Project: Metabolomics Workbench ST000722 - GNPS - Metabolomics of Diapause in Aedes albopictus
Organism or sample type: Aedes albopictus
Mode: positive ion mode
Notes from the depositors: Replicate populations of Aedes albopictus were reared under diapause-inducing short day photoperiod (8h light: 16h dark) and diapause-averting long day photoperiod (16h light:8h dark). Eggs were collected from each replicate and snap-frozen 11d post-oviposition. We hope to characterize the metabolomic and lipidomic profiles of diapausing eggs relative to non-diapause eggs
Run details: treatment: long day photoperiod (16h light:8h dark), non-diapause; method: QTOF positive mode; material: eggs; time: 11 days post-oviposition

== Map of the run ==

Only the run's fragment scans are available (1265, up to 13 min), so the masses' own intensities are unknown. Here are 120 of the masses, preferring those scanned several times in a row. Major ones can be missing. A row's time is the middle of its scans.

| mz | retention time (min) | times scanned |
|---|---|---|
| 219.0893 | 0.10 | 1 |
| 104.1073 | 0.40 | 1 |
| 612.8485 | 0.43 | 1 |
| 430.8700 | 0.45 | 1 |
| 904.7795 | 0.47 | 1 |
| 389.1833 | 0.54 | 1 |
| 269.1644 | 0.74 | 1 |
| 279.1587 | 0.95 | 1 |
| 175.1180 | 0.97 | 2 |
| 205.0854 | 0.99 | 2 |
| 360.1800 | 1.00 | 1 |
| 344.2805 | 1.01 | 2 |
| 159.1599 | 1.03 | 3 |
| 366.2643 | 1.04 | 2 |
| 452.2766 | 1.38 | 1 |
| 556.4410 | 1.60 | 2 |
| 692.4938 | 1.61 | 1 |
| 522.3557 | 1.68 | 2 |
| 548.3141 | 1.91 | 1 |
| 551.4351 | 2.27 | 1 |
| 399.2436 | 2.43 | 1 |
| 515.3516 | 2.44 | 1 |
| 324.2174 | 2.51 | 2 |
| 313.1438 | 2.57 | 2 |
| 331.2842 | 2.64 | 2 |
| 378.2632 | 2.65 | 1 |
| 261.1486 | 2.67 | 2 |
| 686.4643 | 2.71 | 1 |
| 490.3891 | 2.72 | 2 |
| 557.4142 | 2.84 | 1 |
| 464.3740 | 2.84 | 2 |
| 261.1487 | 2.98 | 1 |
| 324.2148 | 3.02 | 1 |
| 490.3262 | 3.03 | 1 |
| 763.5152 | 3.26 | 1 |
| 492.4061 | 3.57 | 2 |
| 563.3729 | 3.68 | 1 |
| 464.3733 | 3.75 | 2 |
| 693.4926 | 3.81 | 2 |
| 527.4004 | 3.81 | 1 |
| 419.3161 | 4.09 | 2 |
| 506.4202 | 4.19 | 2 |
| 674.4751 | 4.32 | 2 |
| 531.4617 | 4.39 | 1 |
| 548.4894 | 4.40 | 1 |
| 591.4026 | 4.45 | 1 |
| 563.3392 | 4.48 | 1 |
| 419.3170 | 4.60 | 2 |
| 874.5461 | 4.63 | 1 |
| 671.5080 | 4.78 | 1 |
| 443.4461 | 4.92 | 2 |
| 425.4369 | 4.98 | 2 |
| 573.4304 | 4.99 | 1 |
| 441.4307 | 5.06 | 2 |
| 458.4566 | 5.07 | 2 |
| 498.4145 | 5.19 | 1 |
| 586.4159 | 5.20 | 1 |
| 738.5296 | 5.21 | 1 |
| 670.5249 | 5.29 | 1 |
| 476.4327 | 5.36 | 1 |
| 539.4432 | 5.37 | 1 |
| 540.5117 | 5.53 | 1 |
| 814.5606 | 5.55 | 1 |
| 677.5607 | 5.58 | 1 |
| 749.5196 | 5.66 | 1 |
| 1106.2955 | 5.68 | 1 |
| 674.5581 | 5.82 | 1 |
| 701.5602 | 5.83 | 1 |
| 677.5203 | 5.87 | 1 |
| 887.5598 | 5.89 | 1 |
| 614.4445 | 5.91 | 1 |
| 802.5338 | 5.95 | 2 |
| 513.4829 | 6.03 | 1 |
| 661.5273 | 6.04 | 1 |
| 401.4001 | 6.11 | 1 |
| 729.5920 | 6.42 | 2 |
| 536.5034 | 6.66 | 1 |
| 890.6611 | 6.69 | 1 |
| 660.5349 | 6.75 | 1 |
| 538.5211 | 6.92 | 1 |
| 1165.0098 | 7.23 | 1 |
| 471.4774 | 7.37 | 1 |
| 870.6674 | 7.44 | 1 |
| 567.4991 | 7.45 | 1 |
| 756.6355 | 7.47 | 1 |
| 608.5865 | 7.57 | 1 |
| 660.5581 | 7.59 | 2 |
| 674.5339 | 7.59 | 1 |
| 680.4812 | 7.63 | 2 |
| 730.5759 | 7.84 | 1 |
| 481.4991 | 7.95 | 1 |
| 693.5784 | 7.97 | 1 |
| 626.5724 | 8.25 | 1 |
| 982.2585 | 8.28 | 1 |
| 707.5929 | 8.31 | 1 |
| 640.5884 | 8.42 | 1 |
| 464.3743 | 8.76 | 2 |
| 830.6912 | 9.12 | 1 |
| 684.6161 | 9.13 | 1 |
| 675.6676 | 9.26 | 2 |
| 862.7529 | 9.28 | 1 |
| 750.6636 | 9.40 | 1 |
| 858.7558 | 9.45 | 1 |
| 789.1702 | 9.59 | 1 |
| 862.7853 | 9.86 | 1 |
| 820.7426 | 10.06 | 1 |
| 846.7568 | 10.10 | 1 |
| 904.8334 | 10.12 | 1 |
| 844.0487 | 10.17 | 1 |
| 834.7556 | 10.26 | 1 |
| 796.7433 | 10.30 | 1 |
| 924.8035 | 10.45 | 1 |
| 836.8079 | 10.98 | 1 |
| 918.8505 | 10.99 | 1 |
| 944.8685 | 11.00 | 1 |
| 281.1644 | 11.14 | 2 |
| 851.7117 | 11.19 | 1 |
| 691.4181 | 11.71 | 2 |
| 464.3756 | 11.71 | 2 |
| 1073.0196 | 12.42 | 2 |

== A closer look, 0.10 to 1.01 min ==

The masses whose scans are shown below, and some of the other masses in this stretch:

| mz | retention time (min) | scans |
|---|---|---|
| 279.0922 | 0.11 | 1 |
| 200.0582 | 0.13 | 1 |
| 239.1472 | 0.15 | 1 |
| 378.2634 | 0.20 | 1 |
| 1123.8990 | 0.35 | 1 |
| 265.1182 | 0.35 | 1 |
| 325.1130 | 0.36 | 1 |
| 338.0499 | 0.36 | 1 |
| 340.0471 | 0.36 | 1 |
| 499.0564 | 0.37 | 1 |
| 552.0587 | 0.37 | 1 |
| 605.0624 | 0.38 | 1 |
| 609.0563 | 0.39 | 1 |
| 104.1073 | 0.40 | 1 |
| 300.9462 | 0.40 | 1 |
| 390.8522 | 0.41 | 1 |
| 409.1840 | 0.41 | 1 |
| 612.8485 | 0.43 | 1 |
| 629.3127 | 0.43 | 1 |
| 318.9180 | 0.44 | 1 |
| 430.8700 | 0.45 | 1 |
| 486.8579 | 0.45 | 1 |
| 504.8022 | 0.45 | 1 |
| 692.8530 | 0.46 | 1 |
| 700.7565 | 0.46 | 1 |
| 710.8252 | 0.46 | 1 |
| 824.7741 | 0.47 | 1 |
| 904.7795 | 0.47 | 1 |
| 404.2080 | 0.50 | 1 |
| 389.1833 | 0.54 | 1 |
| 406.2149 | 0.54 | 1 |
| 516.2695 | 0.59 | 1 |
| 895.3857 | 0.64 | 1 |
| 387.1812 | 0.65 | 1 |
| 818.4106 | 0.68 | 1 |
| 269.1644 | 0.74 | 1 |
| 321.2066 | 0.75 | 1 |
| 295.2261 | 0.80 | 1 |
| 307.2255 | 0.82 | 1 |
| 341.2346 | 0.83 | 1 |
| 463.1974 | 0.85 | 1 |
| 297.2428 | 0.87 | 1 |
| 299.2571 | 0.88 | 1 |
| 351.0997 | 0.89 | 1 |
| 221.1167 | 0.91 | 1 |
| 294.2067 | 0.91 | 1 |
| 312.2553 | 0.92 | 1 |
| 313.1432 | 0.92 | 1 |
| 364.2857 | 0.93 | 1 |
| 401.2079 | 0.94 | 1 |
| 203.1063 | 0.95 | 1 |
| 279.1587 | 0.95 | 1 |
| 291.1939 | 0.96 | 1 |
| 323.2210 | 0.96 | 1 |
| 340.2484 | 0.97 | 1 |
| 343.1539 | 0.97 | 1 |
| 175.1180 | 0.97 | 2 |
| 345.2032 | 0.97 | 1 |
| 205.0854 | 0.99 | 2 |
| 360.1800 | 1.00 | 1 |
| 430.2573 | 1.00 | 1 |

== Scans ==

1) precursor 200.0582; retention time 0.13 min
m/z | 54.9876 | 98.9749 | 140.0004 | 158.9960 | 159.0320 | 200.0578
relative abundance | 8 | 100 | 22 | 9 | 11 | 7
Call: Probably not a sample metabolite as such: calcium adduct ion, CaC7H14NO3+. (p = 0.58)

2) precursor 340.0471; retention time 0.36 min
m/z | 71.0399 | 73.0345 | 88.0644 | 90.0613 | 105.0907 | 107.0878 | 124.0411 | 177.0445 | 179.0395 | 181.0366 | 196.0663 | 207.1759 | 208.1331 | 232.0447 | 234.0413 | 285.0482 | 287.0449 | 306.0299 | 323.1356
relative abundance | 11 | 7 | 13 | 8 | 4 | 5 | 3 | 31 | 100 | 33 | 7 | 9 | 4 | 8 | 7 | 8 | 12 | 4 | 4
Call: Formula candidates: C9H16N3O7P2+ 0.09.

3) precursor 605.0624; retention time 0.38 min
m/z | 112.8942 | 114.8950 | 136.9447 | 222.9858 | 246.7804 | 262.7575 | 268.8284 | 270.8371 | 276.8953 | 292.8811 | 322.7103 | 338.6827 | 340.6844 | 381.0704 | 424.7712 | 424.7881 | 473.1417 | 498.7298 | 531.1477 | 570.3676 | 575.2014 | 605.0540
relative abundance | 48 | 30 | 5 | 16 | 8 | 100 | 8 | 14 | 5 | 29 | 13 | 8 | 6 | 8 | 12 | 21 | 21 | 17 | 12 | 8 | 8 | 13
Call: Reads as inorganic or metal-containing ion. A better scan would help confirm this. (p = 0.74)

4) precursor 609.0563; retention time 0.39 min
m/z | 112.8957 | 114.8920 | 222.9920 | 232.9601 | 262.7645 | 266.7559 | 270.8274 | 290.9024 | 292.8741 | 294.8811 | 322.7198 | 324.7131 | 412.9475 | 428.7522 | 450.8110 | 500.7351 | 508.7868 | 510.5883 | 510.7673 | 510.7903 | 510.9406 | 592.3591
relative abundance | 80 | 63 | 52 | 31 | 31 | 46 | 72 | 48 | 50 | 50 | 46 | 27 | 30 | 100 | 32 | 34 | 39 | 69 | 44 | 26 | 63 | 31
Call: Reads as inorganic or metal-containing ion. A better scan would help confirm this. (p = 0.77)

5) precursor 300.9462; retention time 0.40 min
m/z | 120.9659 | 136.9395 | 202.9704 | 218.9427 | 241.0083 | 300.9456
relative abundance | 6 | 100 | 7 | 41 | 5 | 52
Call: Reads as inorganic or metal-containing ion. (p = 0.80)

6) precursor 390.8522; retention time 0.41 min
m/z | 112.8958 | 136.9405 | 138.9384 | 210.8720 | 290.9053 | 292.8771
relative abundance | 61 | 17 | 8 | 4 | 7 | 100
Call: Reads as inorganic or metal-containing ion. (p = 0.80)

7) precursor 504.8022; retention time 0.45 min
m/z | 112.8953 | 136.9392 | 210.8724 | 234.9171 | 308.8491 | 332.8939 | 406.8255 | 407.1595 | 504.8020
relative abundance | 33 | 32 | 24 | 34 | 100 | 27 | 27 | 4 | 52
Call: Reads as inorganic or metal-containing ion. (p = 0.80)

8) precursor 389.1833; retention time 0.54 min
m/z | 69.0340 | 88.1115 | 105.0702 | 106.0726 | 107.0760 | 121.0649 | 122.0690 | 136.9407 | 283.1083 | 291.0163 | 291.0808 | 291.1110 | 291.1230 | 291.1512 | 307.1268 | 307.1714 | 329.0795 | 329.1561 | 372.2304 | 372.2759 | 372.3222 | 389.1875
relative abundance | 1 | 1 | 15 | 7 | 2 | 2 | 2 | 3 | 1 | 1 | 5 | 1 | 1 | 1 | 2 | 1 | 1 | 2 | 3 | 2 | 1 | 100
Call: By mass alone: 105.0702 C8H9+, 88.1115 C5H14N+, 69.0340 C4H5O+.

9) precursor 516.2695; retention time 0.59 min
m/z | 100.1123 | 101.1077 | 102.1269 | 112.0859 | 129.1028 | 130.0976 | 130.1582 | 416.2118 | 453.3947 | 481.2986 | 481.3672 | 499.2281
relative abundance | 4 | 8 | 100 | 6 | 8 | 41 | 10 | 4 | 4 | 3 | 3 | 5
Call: By mass alone: 130.1582 C8H20N+, 129.1028 C6H13N2O+, 102.1269 C6H16N+, 101.1077 C5H13N2+.

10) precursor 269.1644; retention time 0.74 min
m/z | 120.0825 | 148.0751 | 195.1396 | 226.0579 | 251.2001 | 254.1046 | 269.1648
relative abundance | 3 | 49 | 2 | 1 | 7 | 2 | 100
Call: Formula candidates: C17H21N2O+ 0.11. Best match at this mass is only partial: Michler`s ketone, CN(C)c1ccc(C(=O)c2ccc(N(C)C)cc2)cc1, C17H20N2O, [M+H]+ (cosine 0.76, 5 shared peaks).

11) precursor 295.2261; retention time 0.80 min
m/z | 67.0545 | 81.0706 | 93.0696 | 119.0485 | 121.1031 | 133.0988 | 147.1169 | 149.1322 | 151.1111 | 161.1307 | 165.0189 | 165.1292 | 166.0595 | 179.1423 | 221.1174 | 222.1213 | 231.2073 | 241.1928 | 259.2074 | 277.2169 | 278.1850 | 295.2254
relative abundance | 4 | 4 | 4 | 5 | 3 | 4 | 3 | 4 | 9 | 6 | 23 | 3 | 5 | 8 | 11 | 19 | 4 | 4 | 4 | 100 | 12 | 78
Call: Composition C18H31O3+; not identified further. (p = 0.99). Class: Fatty Acyls.
Peaks:
  119.0485 = C8H7O+
  151.1111 = C10H15O+
  179.1423 = C12H19O+
  277.2169 = C18H29O2+ (loss of H2O)
  295.2254 = C18H31O3+ (precursor)

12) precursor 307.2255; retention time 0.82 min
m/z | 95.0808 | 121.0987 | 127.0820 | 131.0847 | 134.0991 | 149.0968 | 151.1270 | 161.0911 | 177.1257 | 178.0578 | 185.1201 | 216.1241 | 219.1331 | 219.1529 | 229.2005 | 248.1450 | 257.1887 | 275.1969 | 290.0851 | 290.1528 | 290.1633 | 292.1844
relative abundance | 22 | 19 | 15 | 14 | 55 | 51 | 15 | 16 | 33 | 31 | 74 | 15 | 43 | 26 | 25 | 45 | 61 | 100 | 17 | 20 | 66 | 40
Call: Precursor loses CH4O to 275.1969. By mass alone: 149.0968 C10H13O+.

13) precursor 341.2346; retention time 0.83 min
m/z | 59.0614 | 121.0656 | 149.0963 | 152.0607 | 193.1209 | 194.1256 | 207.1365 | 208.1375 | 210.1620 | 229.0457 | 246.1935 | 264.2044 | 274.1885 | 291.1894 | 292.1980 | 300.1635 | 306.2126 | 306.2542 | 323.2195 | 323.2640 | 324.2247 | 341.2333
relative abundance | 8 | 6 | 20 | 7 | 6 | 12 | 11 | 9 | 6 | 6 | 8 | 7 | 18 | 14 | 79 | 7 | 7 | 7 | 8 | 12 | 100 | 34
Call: By mass alone: 121.0656 C8H9O+, 59.0614 C2H7N2+.

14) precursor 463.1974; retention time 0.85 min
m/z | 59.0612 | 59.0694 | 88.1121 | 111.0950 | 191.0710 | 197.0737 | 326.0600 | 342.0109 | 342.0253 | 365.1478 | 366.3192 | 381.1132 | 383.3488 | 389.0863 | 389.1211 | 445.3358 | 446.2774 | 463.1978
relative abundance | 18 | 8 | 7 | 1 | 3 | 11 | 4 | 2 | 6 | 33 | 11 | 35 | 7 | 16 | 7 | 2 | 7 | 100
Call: By mass alone: 88.1121 C5H14N+, 59.0612 C2H7N2+.

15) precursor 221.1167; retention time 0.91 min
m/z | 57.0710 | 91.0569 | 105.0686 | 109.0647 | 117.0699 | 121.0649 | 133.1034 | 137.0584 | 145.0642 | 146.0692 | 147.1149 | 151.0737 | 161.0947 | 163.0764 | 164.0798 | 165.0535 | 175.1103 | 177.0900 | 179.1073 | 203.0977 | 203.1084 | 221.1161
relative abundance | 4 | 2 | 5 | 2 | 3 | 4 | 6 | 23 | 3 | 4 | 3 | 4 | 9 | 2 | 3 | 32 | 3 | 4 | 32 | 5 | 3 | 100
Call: Composition C13H17O3+; not identified further. (p = 1.00).
Peaks:
  57.0710 = C4H9+
  105.0686 = C8H9+
  109.0647 = C7H9O+
  117.0699 = C9H9+
  121.0649 = C8H9O+
  137.0584 = C8H9O2+ (loss of C5H8O)
  145.0642 = C10H9O+ (loss of C3H8O2)
  161.0947 = C11H13O+ (loss of C2H4O2)
  163.0764 = C10H11O2+ (loss of C3H6O)
  165.0535 = C9H9O3+ (loss of C4H8)
  175.1103 = C12H15O+ (loss of CH2O2)
  177.0900 = C11H13O2+ (loss of C2H4O)
  179.1073 = C11H15O2+ (loss of C2H2O)
  221.1161 = C13H17O3+ (precursor)

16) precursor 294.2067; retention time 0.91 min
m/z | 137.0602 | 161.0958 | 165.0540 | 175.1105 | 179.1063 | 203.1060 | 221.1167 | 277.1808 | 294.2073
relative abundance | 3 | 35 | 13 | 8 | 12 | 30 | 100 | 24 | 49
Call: Composition C17H28NO3+; not identified further. (p = 1.00). Class: Benzene and substituted derivatives.
Peaks:
  161.0958 = C11H13O+
  165.0540 = C9H9O3+
  175.1105 = C12H15O+
  179.1063 = C11H15O2+
  221.1167 = C13H17O3+ (loss of C4H11N)
  277.1808 = C17H25O3+ (loss of NH3)
  294.2073 = C17H28NO3+ (precursor)

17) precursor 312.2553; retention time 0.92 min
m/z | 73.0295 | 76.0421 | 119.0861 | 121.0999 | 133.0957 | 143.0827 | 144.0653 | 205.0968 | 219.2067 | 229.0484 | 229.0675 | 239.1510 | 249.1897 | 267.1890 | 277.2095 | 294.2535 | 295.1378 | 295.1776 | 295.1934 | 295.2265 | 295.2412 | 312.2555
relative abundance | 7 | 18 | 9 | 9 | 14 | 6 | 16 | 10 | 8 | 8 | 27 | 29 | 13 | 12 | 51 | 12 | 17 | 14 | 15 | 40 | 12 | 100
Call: Best ion formula, uncertain: C18H34NO3+.

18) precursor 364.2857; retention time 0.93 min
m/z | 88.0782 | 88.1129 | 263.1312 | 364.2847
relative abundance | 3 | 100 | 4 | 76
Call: Best ion formula, uncertain: C22H38NO3+. A better scan would help confirm this. (p = 0.75).
Peaks:
  88.1129 = C5H14N+
  364.2847 = C22H38NO3+ (precursor)

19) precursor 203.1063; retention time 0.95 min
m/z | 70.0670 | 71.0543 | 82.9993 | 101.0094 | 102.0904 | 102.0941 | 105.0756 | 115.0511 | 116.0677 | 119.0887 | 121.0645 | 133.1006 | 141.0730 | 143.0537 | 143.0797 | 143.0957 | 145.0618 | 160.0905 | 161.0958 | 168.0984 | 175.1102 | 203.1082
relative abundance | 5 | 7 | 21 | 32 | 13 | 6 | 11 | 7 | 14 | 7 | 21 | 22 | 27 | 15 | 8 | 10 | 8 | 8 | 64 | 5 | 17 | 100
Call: Best ion formula, uncertain: C13H15O2+.

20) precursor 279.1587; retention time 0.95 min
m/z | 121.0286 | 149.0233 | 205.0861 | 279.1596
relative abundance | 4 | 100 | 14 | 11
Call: C16H23O4+; most likely C16H22O4 as [M+H]+. No structure assigned. (p = 0.90). Class: Benzene and substituted derivatives.
Peaks:
  121.0286 = C7H5O2+
  149.0233 = C8H5O3+
  205.0861 = C12H13O3+ (loss of C4H10O)
  279.1596 = C16H23O4+ (precursor)
Possible structures for C16H22O4 [M+H]+ (probability):
  0.38 Dibutyl phthalate, CCCCOC(=O)c1ccccc1C(=O)OCCCC
  0.07 Diisobutyl phthalate, CC(C)COC(=O)c1ccccc1C(=O)OCC(C)C
  0.05 Octyl hydrogen phthalate, CCCCCCCCOC(=O)c1ccccc1C(=O)O
  0.03 1-O-ethyl 2-O-(2-ethylbutyl) benzene-1,2-dicarboxylate, CCOC(=O)c1ccccc1C(=O)OCC(CC)CC (in silico)
  0.47 other

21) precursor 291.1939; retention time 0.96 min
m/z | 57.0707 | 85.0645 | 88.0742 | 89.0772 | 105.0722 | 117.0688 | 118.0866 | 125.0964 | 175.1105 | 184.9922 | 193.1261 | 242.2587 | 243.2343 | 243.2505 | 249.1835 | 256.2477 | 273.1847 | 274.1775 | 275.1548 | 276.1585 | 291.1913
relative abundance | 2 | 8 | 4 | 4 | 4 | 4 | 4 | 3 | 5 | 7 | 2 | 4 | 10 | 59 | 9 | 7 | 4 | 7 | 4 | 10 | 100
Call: Best ion formula, uncertain: C18H27O3+. The call may need more than this one scan.

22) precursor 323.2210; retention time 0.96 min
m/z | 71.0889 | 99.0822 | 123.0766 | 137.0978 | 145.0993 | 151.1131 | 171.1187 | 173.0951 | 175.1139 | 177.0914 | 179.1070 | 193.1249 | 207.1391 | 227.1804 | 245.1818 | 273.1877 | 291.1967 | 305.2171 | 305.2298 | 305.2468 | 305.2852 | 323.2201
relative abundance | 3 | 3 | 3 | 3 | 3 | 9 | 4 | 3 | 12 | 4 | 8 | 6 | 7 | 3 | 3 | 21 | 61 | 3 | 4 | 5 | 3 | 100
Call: Best ion formula, uncertain: C19H31O4+. A better scan would help confirm this. (p = 0.84).
Peaks:
  173.0951 = C12H13O+
  177.0914 = C11H13O2+
  179.1070 = C11H15O2+
  207.1391 = C13H19O2+
  227.1804 = C17H23+
  291.1967 = C18H27O3+ (loss of CH4O)
  323.2201 = C19H31O4+ (precursor)

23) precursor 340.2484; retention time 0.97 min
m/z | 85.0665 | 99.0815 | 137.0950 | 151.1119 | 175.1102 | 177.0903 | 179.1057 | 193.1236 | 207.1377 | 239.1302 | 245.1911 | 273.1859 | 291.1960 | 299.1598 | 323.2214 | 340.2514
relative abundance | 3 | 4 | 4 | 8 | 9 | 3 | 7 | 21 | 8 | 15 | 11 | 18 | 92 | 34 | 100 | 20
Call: C19H34NO4+; most likely C19H30O4 as [M+NH4]+. No structure assigned. (p = 0.98).
Peaks:
  99.0815 = C6H11O+
  137.0950 = C9H13O+
  151.1119 = C10H15O+
  175.1102 = C12H15O+
  179.1057 = C11H15O2+
  193.1236 = C12H17O2+
  207.1377 = C13H19O2+
  245.1911 = C17H25O+
  273.1859 = C18H25O2+
  291.1960 = C18H27O3+
  323.2214 = C19H31O4+ (loss of NH3)
  340.2514 = C19H34NO4+ (precursor)
Possible structures for C19H30O4 [M+NH4]+ (probability):
  0.13 methyl 8-(5-hexanoylfuran-2-yl)octanoate, CCCCCC(=O)c1ccc(CCCCCCCC(=O)OC)o1
  0.10 CCCCCC(=O)C=CC1CCC(=O)C1CCCCC(=O)OC
  0.05 CCCCCC(=O)Cc1ccc(CCCCCCC(=O)OC)o1 (in silico)
  0.72 other

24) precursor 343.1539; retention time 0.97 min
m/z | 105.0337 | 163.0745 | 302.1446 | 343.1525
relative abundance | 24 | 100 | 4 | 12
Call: Tentatively Di(propylene glycol) dibenzoate, CC(COCC(C)OC(=O)c1ccccc1)OC(=O)c1ccccc1 (C20H22O5, [M+H]+). (p = 0.69). Class: Benzene and substituted derivatives.
Peaks:
  105.0337 = C7H5O+
  163.0745 = C10H11O2+
  343.1525 = C20H23O5+ (precursor)
Possible structures for C20H22O5 [M+H]+ (probability):
  0.69 Di(propylene glycol) dibenzoate, CC(COCC(C)OC(=O)c1ccccc1)OC(=O)c1ccccc1
  0.09 2-(2-benzoyloxypropoxy)propyl benzoate, CC(COC(=O)c1ccccc1)OCC(C)OC(=O)c1ccccc1
  0.08 3-(3-benzoyloxypropoxy)propyl benzoate, O=C(OCCCOCCCOC(=O)c1ccccc1)c1ccccc1
  0.08 2-(1-benzoyloxypropan-2-yloxy)propyl benzoate, CC(COC(=O)c1ccccc1)OC(C)COC(=O)c1ccccc1
  0.06 other

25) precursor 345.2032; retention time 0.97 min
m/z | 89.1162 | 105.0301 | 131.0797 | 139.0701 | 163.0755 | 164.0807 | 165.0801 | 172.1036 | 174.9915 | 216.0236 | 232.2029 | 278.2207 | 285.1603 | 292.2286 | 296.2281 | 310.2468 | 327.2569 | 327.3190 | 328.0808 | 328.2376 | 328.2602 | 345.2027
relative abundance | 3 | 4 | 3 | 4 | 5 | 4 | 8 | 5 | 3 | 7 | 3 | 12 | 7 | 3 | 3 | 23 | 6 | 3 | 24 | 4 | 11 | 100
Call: Comes out with scan 23, and the two masses fit one molecule, C19H30O4, as [M+NH4]+ there and [M+Na]+ here. The ion is then C19H30NaO4+.

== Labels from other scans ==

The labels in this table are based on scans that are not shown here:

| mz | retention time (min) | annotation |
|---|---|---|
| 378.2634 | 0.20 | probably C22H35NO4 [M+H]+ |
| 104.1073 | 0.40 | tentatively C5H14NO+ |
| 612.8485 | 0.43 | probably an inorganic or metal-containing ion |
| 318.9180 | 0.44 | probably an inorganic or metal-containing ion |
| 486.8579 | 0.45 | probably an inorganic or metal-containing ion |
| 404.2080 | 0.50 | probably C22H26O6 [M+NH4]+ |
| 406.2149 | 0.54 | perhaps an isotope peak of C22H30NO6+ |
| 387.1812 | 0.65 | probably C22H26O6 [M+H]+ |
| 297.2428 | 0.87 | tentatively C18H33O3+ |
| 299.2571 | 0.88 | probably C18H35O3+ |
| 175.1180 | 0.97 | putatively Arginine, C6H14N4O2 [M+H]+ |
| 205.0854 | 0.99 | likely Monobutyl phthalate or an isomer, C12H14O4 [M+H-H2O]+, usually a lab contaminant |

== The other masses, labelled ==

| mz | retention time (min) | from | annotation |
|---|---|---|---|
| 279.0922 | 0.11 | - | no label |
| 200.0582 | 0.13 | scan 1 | probably a calcium adduct ion |
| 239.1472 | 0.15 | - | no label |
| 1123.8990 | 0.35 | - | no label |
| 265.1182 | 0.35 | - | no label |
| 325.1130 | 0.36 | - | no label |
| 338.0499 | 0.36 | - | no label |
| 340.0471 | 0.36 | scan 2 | no label |
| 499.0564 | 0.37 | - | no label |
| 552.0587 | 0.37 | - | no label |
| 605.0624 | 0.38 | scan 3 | probably an inorganic or metal-containing ion |
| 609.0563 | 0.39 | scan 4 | probably an inorganic or metal-containing ion |
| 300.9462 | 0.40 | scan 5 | probably an inorganic or metal-containing ion |
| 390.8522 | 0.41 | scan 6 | probably an inorganic or metal-containing ion |
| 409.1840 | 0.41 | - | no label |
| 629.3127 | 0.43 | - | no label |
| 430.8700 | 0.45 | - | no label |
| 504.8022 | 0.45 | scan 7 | probably an inorganic or metal-containing ion |
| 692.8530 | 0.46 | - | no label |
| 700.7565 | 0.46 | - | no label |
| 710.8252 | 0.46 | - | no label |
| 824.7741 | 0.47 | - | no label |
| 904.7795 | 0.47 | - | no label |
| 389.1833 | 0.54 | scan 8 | no label |
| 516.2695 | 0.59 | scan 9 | no label |
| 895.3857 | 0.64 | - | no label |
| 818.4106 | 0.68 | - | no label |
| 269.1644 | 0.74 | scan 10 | no label |
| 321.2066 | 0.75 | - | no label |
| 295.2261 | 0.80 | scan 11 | C18H31O3+ |
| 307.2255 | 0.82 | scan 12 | no label |
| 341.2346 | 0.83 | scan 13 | no label |
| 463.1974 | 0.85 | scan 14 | no label |
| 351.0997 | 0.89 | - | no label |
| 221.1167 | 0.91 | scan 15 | C13H17O3+ |
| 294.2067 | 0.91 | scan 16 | C17H28NO3+ |
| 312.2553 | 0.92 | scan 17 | tentatively C18H34NO3+ |
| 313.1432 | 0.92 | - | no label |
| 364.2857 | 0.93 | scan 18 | tentatively C22H38NO3+ |
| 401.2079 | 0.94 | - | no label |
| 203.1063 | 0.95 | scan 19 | tentatively C13H15O2+ |
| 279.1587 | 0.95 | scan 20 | probably C16H22O4 [M+H]+ |
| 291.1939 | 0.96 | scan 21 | tentatively C18H27O3+ |
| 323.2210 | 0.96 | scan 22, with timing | probably [M+H]+ of the molecule that gives 340.2484 (C19H30O4) |
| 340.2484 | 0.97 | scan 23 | probably C19H30O4 [M+NH4]+ |
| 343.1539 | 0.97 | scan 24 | tentatively Di(propylene glycol) dibenzoate, C20H22O5 [M+H]+, usually a lab contaminant |
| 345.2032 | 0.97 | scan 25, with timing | probably [M+Na]+ of the molecule that gives 340.2484 (C19H30O4) |
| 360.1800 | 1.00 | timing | probably [M+NH4]+ of the molecule that gives 343.1539 (tentatively Di(propylene glycol) dibenzoate), usually a lab contaminant |
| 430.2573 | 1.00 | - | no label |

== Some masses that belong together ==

- At 0.97 min, 3 masses probably come from one molecule, C19H30O4: 340.2484 [M+NH4]+, 323.2210 [M+H]+ and 345.2032 [M+Na]+.
- At 0.97 min, 2 masses probably come from one molecule, tentatively Di(propylene glycol) dibenzoate (C20H22O5), usually a lab contaminant: 343.1539 [M+H]+ and 360.1800 [M+NH4]+.